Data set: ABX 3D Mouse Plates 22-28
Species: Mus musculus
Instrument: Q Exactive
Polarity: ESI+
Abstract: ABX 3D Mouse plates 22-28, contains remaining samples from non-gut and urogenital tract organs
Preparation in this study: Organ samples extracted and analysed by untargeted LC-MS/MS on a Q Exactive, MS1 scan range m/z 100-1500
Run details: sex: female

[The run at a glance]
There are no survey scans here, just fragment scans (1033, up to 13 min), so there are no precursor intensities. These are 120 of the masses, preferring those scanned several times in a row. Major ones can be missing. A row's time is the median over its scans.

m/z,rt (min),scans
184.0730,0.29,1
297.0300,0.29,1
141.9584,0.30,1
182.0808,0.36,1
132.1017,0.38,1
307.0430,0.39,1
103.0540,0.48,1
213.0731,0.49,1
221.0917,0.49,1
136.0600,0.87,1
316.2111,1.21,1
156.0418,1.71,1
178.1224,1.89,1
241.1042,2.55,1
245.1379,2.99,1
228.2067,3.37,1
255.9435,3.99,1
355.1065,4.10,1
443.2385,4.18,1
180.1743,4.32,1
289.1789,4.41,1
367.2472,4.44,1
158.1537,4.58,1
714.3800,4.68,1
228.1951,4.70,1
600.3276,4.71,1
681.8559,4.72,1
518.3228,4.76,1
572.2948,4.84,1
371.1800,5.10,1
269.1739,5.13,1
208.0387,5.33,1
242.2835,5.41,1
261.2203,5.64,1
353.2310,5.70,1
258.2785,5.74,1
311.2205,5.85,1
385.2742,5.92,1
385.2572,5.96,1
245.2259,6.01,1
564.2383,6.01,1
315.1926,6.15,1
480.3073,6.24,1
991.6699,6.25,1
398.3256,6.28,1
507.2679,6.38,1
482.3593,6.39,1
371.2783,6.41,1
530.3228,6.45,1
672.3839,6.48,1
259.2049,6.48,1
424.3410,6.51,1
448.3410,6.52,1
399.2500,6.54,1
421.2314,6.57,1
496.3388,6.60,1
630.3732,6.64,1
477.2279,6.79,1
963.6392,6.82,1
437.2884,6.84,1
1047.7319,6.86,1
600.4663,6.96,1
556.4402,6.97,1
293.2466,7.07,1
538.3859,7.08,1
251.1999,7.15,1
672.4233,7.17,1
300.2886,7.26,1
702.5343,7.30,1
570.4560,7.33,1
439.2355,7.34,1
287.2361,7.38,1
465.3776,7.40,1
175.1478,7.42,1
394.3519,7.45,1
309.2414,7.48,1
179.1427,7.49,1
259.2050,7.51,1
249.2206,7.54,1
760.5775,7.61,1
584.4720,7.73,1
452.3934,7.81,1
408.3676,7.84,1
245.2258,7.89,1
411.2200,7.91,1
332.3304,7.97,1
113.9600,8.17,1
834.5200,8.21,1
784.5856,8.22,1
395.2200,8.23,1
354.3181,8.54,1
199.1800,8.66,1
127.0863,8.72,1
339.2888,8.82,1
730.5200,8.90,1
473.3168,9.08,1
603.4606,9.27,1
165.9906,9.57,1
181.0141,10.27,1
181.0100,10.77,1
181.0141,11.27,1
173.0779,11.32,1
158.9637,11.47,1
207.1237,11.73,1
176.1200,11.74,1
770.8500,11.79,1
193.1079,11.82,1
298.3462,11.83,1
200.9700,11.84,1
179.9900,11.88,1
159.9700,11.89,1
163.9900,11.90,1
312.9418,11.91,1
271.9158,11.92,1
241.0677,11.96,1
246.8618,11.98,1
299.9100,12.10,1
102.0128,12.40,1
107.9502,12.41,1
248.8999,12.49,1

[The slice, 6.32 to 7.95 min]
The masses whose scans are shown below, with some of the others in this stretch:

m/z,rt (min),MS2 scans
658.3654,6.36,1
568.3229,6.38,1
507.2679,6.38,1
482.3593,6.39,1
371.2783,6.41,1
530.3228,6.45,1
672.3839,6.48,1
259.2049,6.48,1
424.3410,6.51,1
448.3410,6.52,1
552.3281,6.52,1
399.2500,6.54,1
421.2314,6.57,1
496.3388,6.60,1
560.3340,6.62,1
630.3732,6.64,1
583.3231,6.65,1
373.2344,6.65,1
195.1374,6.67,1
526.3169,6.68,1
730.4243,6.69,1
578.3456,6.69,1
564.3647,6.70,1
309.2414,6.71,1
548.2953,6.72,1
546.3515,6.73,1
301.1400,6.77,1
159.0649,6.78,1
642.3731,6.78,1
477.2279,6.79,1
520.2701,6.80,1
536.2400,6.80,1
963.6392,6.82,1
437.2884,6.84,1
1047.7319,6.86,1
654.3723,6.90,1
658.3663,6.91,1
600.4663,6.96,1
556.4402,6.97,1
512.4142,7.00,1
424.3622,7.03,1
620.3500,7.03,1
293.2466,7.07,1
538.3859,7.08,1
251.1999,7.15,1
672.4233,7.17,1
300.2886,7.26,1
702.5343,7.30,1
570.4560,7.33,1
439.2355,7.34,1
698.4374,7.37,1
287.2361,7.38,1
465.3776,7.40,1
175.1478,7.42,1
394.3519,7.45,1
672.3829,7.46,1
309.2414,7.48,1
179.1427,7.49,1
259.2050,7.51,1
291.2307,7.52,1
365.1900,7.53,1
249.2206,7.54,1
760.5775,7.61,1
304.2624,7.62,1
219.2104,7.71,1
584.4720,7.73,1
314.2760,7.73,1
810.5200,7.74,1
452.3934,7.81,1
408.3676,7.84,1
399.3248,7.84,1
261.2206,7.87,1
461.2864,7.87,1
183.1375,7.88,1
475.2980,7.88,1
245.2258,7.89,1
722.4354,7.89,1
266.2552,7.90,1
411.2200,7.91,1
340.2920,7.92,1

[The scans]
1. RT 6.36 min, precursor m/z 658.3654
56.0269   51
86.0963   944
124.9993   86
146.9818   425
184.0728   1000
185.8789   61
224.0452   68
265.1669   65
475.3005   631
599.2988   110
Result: Composition C31H58NNaO10P+; not identified further. Likely class: Glycerophospholipids.
Peak formulas, by exact mass:
  86.0963 = C5H12N+
  146.9818 = C2H5NaO4P+
  224.0452 = C8H12NNaO3P+

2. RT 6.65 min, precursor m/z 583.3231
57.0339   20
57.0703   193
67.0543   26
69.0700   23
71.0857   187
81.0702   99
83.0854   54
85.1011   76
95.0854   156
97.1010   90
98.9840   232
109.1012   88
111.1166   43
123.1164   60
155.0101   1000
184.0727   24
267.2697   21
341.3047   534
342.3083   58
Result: Likely the lipid LPI 18:0 (C27H53O12P, [M+H-H2O]+).
Peak formulas, by exact mass:
  57.0703 = C4H9+
  71.0857 = C5H11+
  81.0702 = C6H9+
  83.0854 = C6H11+
  85.1011 = C6H13+
  95.0854 = C7H11+
  97.1010 = C7H13+
  98.9840 = H4O4P+
  109.1012 = C8H13+
  111.1166 = C8H15+
  123.1164 = C9H15+
  155.0101 = C3H8O5P+
  341.3047 = C21H41O3+

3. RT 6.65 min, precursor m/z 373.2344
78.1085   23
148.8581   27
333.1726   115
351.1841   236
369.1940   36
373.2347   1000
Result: Ion formula probably C21H34NaO4+. This scan alone may not settle the call.

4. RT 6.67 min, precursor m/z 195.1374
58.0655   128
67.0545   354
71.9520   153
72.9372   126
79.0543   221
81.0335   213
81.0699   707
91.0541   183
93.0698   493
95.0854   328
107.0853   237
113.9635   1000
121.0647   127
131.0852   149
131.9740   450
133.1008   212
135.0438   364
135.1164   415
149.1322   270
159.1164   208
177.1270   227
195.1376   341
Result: Composition C12H19O2+; not identified further.
Peak formulas, by exact mass:
  67.0545 = C5H7+
  79.0543 = C6H7+
  81.0335 = C5H5O+
  81.0699 = C6H9+
  91.0541 = C7H7+
  93.0698 = C7H9+
  95.0854 = C7H11+
  107.0853 = C8H11+ (loss of C4H8O2)
  121.0647 = C8H9O+ (loss of C4H10O)
  131.0852 = C10H11+
  133.1008 = C10H13+ (loss of C2H6O2)
  135.1164 = C10H15+ (loss of C2H4O2)
  149.1322 = C11H17+ (loss of CH2O2)
  159.1164 = C12H15+ (loss of 2 H2O)
  177.1270 = C12H17O+ (loss of H2O)
  195.1376 = C12H19O2+ (precursor)

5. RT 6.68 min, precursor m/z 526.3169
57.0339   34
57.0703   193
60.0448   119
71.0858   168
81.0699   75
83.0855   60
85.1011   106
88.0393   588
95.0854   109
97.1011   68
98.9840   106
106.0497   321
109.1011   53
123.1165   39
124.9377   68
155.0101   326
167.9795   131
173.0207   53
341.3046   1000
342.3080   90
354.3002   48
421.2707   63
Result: Low-mass fragments fit 109.1011 C8H13+, 106.0497 C3H8NO3+, 97.1011 C7H13+, 95.0854 C7H11+, 88.0393 C3H6NO2+, 85.1011 C6H13+, 83.0855 C6H11+, 81.0699 C6H9+, 71.0858 C5H11+, 60.0448 C2H6NO+, 57.0703 C4H9+.

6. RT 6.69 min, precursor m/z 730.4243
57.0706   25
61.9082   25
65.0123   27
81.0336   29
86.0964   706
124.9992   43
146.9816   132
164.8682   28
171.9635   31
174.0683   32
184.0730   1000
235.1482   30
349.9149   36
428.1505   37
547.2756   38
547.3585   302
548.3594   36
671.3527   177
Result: Ion formula probably C35H66NNaO11P+. Likely class: Glycerophospholipids.
Peak formulas, by exact mass:
  86.0964 = C5H12N+
  146.9816 = C2H5NaO4P+
  671.3527 = C32H57NaO11P+ (loss of C3H9N)

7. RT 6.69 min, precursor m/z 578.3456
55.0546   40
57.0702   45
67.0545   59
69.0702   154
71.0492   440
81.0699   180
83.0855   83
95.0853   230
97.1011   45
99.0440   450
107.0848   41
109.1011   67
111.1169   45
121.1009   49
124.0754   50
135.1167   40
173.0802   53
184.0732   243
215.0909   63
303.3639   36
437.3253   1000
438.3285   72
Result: Composition C28H53NO9P+; not identified further. Likely class: Glycerophospholipids. This scan alone may not settle the call.
Peak formulas, by exact mass:
  55.0546 = C4H7+
  57.0702 = C4H9+
  67.0545 = C5H7+
  69.0702 = C5H9+
  71.0492 = C4H7O+
  81.0699 = C6H9+
  83.0855 = C6H11+
  95.0853 = C7H11+
  97.1011 = C7H13+
  99.0440 = C5H7O2+
  107.0848 = C8H11+
  109.1011 = C8H13+
  111.1169 = C8H15+
  121.1009 = C9H13+
  124.0754 = C7H10NO+
  135.1167 = C10H15+
  173.0802 = C8H13O4+
  184.0732 = C5H15NO4P+
  215.0909 = C10H15O5+
  437.3253 = C26H45O5+

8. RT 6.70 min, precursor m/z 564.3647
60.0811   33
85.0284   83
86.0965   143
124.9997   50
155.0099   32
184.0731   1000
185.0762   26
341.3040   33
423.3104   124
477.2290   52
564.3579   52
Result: Likely the lipid PC 20:1 (C28H54NO8P, [M+H]+).
Peak formulas, by exact mass:
  85.0284 = C4H5O2+
  86.0965 = C5H12N+
  124.9997 = C2H6O4P+
  184.0731 = C5H15NO4P+
  423.3104 = C25H43O5+

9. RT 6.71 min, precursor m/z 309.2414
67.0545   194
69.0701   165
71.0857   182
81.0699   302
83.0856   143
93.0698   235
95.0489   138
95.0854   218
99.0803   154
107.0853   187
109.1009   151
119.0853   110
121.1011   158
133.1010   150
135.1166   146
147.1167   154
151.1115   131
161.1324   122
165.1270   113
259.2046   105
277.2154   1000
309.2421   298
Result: Likely the lipid FA 18:3;O methyl ester (C19H32O3, [M+H]+).
Peak formulas, by exact mass:
  67.0545 = C5H7+
  69.0701 = C5H9+
  71.0857 = C5H11+
  81.0699 = C6H9+
  83.0856 = C6H11+
  93.0698 = C7H9+
  95.0489 = C6H7O+
  95.0854 = C7H11+
  99.0803 = C6H11O+
  107.0853 = C8H11+
  109.1009 = C8H13+
  119.0853 = C9H11+
  121.1011 = C9H13+
  133.1010 = C10H13+
  135.1166 = C10H15+
  147.1167 = C11H15+
  151.1115 = C10H15O+
  161.1324 = C12H17+
  165.1270 = C11H17O+
  259.2046 = C18H27O+
  277.2154 = C18H29O2+ (loss of CH4O)
  309.2421 = C19H33O3+ (precursor)

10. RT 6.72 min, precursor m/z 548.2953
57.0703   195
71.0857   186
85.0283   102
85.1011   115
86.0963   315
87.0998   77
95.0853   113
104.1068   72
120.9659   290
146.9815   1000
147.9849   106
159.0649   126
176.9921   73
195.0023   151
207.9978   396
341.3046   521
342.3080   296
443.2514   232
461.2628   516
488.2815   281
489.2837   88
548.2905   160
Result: Tentatively the lipid LPS 18:0 (C24H48NO9P, [M+Na]+).
Peak formulas, by exact mass:
  57.0703 = C4H9+
  71.0857 = C5H11+
  85.0283 = C4H5O2+
  85.1011 = C6H13+
  86.0963 = C5H12N+
  95.0853 = C7H11+
  104.1068 = C5H14NO+
  146.9815 = C2H5NaO4P+
  159.0649 = C7H11O4+
  176.9921 = C3H7NaO5P+
  195.0023 = C3H9NaO6P+
  207.9978 = C3H8NNaO6P+
  341.3046 = C21H41O3+
  443.2514 = C21H41NaO6P+
  461.2628 = C21H43NaO7P+ (loss of C3H5NO2)
  548.2905 = C24H48NNaO9P+ (precursor)

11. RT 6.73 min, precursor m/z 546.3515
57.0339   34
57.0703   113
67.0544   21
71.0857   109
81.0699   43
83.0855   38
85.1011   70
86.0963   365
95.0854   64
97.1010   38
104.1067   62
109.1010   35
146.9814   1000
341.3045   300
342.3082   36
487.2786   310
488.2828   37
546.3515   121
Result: C26H54NNaO7P+; most likely C26H54NO7P as [M+Na]+. No structure assigned. Likely class: Glycerophospholipids.
Peak formulas, by exact mass:
  57.0703 = C4H9+
  71.0857 = C5H11+
  81.0699 = C6H9+
  85.1011 = C6H13+
  86.0963 = C5H12N+
  95.0854 = C7H11+
  104.1067 = C5H14NO+
  146.9814 = C2H5NaO4P+
  341.3045 = C21H41O3+
  487.2786 = C23H45NaO7P+ (loss of C3H9N)
  546.3515 = C26H54NNaO7P+ (precursor)

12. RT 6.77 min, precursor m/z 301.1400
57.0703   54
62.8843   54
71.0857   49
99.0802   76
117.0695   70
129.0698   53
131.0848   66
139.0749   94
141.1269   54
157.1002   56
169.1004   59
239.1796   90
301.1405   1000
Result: Ion formula probably C16H22NaO4+.
Peak formulas, by exact mass:
  57.0703 = C4H9+
  71.0857 = C5H11+
  99.0802 = C6H11O+
  117.0695 = C9H9+
  129.0698 = C10H9+
  131.0848 = C10H11+
  139.0749 = C8H11O2+
  141.1269 = C9H17O+
  157.1002 = C12H13+
  169.1004 = C13H13+
  301.1405 = C16H22NaO4+ (precursor)

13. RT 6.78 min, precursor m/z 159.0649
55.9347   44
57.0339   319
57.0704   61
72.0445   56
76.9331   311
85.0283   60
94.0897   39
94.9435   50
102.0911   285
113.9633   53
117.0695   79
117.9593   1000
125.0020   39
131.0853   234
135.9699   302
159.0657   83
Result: Ion formula probably C7H11O4+. This scan alone may not settle the call.

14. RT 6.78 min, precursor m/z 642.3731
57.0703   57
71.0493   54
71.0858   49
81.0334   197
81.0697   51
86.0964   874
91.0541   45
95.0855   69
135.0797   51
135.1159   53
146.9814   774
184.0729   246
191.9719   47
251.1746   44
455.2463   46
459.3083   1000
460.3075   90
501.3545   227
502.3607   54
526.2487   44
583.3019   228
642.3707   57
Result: Ion formula probably C31H58NNaO9P+. Likely class: Glycerophospholipids.
Peak formulas, by exact mass:
  57.0703 = C4H9+
  71.0493 = C4H7O+
  71.0858 = C5H11+
  81.0334 = C5H5O+
  81.0697 = C6H9+
  86.0964 = C5H12N+
  91.0541 = C7H7+
  95.0855 = C7H11+
  135.0797 = C9H11O+
  135.1159 = C10H15+
  146.9814 = C2H5NaO4P+
  583.3019 = C28H49NaO9P+ (loss of C3H9N)
  642.3707 = C31H58NNaO9P+ (precursor)

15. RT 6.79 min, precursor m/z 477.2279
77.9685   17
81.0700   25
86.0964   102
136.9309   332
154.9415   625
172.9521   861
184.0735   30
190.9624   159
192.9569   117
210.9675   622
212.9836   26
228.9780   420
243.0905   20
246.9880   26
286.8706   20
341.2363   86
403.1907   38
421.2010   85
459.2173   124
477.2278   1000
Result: Losses from the precursor: H2O to 459.2173. Low-mass fragments fit 86.0964 C5H12N+.

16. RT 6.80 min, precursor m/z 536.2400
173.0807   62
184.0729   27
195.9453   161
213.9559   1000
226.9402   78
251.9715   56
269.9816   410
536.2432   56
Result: Tentative formulas, best first: C22H44NNaO8PS+ 0.09. Low-mass fragments fit 173.0807 C8H13O4+.

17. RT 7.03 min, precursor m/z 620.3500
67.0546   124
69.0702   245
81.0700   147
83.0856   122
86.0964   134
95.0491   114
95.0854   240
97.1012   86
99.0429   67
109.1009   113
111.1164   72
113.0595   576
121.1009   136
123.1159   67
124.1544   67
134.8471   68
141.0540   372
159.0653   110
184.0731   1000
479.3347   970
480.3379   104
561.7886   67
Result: Low-mass fragments fit 121.1009 C9H13+, 113.0595 C6H9O2+, 111.1164 C8H15+, 109.1009 C8H13+, 97.1012 C7H13+, 95.0854 C7H11+, 95.0491 C6H7O+, 86.0964 C5H12N+, 83.0856 C6H11+, 81.0700 C6H9+, 69.0702 C5H9+, 67.0546 C5H7+.

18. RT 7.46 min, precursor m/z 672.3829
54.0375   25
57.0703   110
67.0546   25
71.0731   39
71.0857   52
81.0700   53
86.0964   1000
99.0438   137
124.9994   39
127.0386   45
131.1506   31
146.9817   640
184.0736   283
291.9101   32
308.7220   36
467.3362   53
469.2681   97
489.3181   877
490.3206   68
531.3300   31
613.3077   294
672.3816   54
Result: Likely the lipid PC 24:2;O2 (C32H60NO10P, [M+Na]+).
Peak formulas, by exact mass:
  57.0703 = C4H9+
  71.0857 = C5H11+
  81.0700 = C6H9+
  86.0964 = C5H12N+
  99.0438 = C5H7O2+
  127.0386 = C6H7O3+
  146.9817 = C2H5NaO4P+
  467.3362 = C27H47O6+
  469.2681 = C23H43NaO6P+
  613.3077 = C29H51NaO10P+ (loss of C3H9N)
  672.3816 = C32H60NNaO10P+ (precursor)

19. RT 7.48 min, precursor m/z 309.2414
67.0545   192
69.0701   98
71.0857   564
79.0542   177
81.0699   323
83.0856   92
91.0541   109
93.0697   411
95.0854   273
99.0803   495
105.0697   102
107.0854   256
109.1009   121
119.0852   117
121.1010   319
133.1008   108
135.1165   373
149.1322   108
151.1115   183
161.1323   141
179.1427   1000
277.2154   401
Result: Tentatively the lipid FA 18:3;O methyl ester (C19H32O3, [M+H]+).
Peak formulas, by exact mass:
  67.0545 = C5H7+
  69.0701 = C5H9+
  71.0857 = C5H11+
  79.0542 = C6H7+
  81.0699 = C6H9+
  83.0856 = C6H11+
  91.0541 = C7H7+
  93.0697 = C7H9+
  95.0854 = C7H11+
  99.0803 = C6H11O+
  105.0697 = C8H9+
  107.0854 = C8H11+
  109.1009 = C8H13+
  119.0852 = C9H11+
  121.1010 = C9H13+
  133.1008 = C10H13+
  135.1165 = C10H15+
  149.1322 = C11H17+
  151.1115 = C10H15O+
  161.1323 = C12H17+
  179.1427 = C12H19O+
  277.2154 = C18H29O2+ (loss of CH4O)

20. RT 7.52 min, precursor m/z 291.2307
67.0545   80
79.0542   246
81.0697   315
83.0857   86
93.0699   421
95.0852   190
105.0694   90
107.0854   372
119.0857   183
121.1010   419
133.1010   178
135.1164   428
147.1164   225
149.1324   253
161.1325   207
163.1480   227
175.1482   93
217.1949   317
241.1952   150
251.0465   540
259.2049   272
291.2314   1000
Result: Comes out with scan 19, and together they fit one molecule, C19H32O3, as [M+H]+ there and [M+H-H2O]+ here. So this ion is probably C19H31O2+.
Peak formulas, by exact mass:
  67.0545 = C5H7+
  79.0542 = C6H7+
  81.0697 = C6H9+
  83.0857 = C6H11+
  93.0699 = C7H9+
  95.0852 = C7H11+
  105.0694 = C8H9+
  107.0854 = C8H11+
  119.0857 = C9H11+
  121.1010 = C9H13+
  133.1010 = C10H13+
  135.1164 = C10H15+
  147.1164 = C11H15+
  149.1324 = C11H17+
  161.1325 = C12H17+
  163.1480 = C12H19+
  175.1482 = C13H19+
  217.1949 = C16H25+ (loss of C3H6O2)
  241.1952 = C18H25+
  259.2049 = C18H27O+ (loss of CH4O)
  291.2314 = C19H31O2+ (precursor)

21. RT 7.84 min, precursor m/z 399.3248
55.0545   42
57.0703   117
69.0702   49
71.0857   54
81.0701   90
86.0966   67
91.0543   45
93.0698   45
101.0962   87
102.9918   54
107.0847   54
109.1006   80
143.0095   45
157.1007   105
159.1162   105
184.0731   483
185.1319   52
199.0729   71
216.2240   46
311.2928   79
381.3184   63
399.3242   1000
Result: Low-mass fragments fit 159.1162 C12H15+, 157.1007 C12H13+, 109.1006 C8H13+, 107.0847 C8H11+, 101.0962 C6H13O+, 93.0698 C7H9+, 91.0543 C7H7+, 86.0966 C5H12N+, 81.0701 C6H9+, 71.0857 C5H11+, 69.0702 C5H9+, 57.0703 C4H9+, 55.0545 C4H7+.

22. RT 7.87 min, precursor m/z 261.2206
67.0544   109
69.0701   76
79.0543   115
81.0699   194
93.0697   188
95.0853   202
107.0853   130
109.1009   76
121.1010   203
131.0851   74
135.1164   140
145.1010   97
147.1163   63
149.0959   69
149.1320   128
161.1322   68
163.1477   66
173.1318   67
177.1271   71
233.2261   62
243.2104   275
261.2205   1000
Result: Tentatively the lipid FA 18:3 (C18H30O2, [M+H-H2O]+).
Peak formulas, by exact mass:
  67.0544 = C5H7+
  69.0701 = C5H9+
  79.0543 = C6H7+
  81.0699 = C6H9+
  93.0697 = C7H9+
  95.0853 = C7H11+
  107.0853 = C8H11+
  109.1009 = C8H13+
  121.1010 = C9H13+
  131.0851 = C10H11+
  135.1164 = C10H15+
  145.1010 = C11H13+
  147.1163 = C11H15+
  149.0959 = C10H13O+
  149.1320 = C11H17+
  161.1322 = C12H17+
  163.1477 = C12H19+ (loss of C6H10O)
  173.1318 = C13H17+ (loss of C5H12O)
  177.1271 = C12H17O+ (loss of C6H12)
  233.2261 = C17H29+ (loss of CO)
  243.2104 = C18H27+ (loss of H2O)
  261.2205 = C18H29O+ (precursor)

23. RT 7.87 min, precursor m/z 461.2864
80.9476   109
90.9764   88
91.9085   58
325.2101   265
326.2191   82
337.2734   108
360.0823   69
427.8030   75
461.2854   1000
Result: Ion formula probably C25H42NaO6+. Another ion of the same compound would help confirm this.

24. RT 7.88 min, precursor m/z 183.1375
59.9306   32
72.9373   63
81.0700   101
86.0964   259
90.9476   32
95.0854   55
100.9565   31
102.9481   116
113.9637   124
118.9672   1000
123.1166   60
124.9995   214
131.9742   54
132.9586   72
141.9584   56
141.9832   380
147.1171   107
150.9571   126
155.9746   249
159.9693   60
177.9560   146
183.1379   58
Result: Losses from the precursor: 2 H2O to 147.1171. Low-mass fragments fit 123.1166 C9H15+, 95.0854 C7H11+, 81.0700 C6H9+.

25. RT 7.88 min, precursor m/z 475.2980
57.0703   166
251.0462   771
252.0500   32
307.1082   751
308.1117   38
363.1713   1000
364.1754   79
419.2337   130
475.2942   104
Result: C28H44O4P+; most likely C28H43O4P as [M+H]+. No structure assigned. Likely class: Organic phosphoric acids and derivatives.
Peak formulas, by exact mass:
  57.0703 = C4H9+
  251.0462 = C12H12O4P+
  307.1082 = C16H20O4P+
  363.1713 = C20H28O4P+
  419.2337 = C24H36O4P+ (loss of C4H8)
  475.2942 = C28H44O4P+ (precursor)

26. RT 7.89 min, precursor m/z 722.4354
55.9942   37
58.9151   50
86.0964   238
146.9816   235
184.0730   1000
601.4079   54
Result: Tentative formulas, best first: C37H66NNaO9P+ 0.14. Low-mass fragments fit 86.0964 C5H12N+.

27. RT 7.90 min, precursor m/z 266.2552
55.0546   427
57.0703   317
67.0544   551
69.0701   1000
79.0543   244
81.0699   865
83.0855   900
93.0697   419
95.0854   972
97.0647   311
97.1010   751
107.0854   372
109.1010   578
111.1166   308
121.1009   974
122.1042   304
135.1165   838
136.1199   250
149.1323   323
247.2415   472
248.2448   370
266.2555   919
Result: Tentatively the lipid FA 18:1 (C18H34O2, [M+H-H2O]+). The selected precursor is its M+1 isotope peak.

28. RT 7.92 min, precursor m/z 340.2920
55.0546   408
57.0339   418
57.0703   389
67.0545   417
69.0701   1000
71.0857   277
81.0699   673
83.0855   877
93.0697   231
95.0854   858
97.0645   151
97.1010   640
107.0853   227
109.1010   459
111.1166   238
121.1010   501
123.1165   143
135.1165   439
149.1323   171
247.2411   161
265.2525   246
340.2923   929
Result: Likely the lipid MG 18:1 (C21H40O4, [M+H-H2O]+). The selected precursor is its M+1 isotope peak.

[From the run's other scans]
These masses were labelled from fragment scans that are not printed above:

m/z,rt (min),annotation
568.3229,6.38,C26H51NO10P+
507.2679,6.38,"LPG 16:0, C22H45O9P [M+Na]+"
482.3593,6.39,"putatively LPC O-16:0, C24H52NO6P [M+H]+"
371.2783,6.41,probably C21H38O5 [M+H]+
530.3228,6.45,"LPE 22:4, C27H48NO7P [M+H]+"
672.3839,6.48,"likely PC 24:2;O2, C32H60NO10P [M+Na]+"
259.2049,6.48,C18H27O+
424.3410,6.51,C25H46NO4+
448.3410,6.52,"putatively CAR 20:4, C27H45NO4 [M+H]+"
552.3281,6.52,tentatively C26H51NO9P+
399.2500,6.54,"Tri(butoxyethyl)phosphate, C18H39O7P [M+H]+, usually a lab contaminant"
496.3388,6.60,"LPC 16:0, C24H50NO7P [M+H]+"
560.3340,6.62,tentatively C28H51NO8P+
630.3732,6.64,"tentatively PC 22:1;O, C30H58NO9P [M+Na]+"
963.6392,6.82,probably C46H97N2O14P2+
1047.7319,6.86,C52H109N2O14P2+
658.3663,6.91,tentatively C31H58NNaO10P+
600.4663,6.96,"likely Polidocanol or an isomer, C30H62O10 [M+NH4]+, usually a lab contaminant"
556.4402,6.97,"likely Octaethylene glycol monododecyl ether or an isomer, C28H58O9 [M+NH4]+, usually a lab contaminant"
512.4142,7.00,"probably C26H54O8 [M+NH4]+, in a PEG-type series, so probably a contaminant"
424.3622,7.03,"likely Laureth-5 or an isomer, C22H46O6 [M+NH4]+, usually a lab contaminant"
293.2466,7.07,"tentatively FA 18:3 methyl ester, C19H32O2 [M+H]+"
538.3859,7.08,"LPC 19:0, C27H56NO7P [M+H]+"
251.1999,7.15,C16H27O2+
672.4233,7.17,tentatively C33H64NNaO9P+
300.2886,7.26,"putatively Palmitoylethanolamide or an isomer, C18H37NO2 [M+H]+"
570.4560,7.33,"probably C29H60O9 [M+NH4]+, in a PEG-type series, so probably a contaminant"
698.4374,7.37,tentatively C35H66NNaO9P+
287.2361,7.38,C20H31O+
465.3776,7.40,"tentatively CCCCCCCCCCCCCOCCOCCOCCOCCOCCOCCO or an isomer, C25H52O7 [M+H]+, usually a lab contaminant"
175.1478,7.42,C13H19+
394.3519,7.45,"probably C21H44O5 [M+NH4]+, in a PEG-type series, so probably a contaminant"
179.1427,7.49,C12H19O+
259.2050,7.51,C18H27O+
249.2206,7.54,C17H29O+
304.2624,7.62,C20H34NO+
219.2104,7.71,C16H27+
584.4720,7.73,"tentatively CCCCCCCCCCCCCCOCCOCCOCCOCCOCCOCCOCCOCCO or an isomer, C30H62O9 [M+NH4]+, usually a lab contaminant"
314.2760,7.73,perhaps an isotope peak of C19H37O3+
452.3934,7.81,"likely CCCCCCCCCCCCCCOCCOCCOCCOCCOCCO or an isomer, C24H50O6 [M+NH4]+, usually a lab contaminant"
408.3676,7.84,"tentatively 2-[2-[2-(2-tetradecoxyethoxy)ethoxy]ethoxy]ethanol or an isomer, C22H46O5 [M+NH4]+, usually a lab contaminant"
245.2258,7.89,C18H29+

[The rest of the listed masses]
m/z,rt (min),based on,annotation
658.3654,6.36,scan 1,C31H58NNaO10P+
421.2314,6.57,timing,"probably [M+Na]+ of the molecule that gives 399.2500 (Tri(butoxyethyl)phosphate), usually a lab contaminant"
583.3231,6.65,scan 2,"likely LPI 18:0, C27H53O12P [M+H-H2O]+"
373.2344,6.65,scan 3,tentatively C21H34NaO4+
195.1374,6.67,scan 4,C12H19O2+
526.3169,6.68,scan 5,unlabelled
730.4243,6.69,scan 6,tentatively C35H66NNaO11P+
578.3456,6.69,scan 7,probably C28H53NO9P+
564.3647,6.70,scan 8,"likely PC 20:1, C28H54NO8P [M+H]+"
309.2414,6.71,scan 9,"likely FA 18:3;O methyl ester, C19H32O3 [M+H]+"
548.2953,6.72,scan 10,"tentatively LPS 18:0, C24H48NO9P [M+Na]+"
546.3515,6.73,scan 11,probably C26H54NO7P [M+Na]+
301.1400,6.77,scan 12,tentatively C16H22NaO4+
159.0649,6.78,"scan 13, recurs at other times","tentatively C7H11O4+ (perhaps background, or a peak's tail)"
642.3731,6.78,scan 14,tentatively C31H58NNaO9P+
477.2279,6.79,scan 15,unlabelled
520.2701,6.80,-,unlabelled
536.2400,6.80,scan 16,unlabelled
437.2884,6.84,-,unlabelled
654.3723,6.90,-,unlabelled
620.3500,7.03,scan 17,unlabelled
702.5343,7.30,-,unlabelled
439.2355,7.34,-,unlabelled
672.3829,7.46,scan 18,"likely PC 24:2;O2, C32H60NO10P [M+Na]+"
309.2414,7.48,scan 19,"tentatively FA 18:3;O methyl ester, C19H32O3 [M+H]+"
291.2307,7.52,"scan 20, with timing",probably [M+H-H2O]+ of the molecule that gives 309.2414 (tentatively FA 18:3;O methyl ester)
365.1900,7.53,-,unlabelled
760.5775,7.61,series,"likely a PEG-type polymer or detergent, in a series 44.026 Da apart in neutral mass"
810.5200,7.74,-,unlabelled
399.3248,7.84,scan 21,unlabelled
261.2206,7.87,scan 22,"tentatively FA 18:3, C18H30O2 [M+H-H2O]+"
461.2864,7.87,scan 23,tentatively C25H42NaO6+
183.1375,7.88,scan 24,unlabelled
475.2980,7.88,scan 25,probably C28H43O4P [M+H]+
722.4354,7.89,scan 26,unlabelled
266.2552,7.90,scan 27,perhaps an isotope peak of C18H33O+
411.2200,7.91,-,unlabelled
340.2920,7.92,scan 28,perhaps an isotope peak of C21H39O3+

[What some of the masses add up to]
- At 6.54 min, 2 masses probably come from one molecule, Tri(butoxyethyl)phosphate (C18H39O7P), usually a lab contaminant: 399.2500 [M+H]+ and 421.2314 [M+Na]+.
- At 7.48 min, 2 masses probably come from one molecule, tentatively FA 18:3;O methyl ester (C19H32O3): 309.2414 [M+H]+ and 291.2307 [M+H-H2O]+.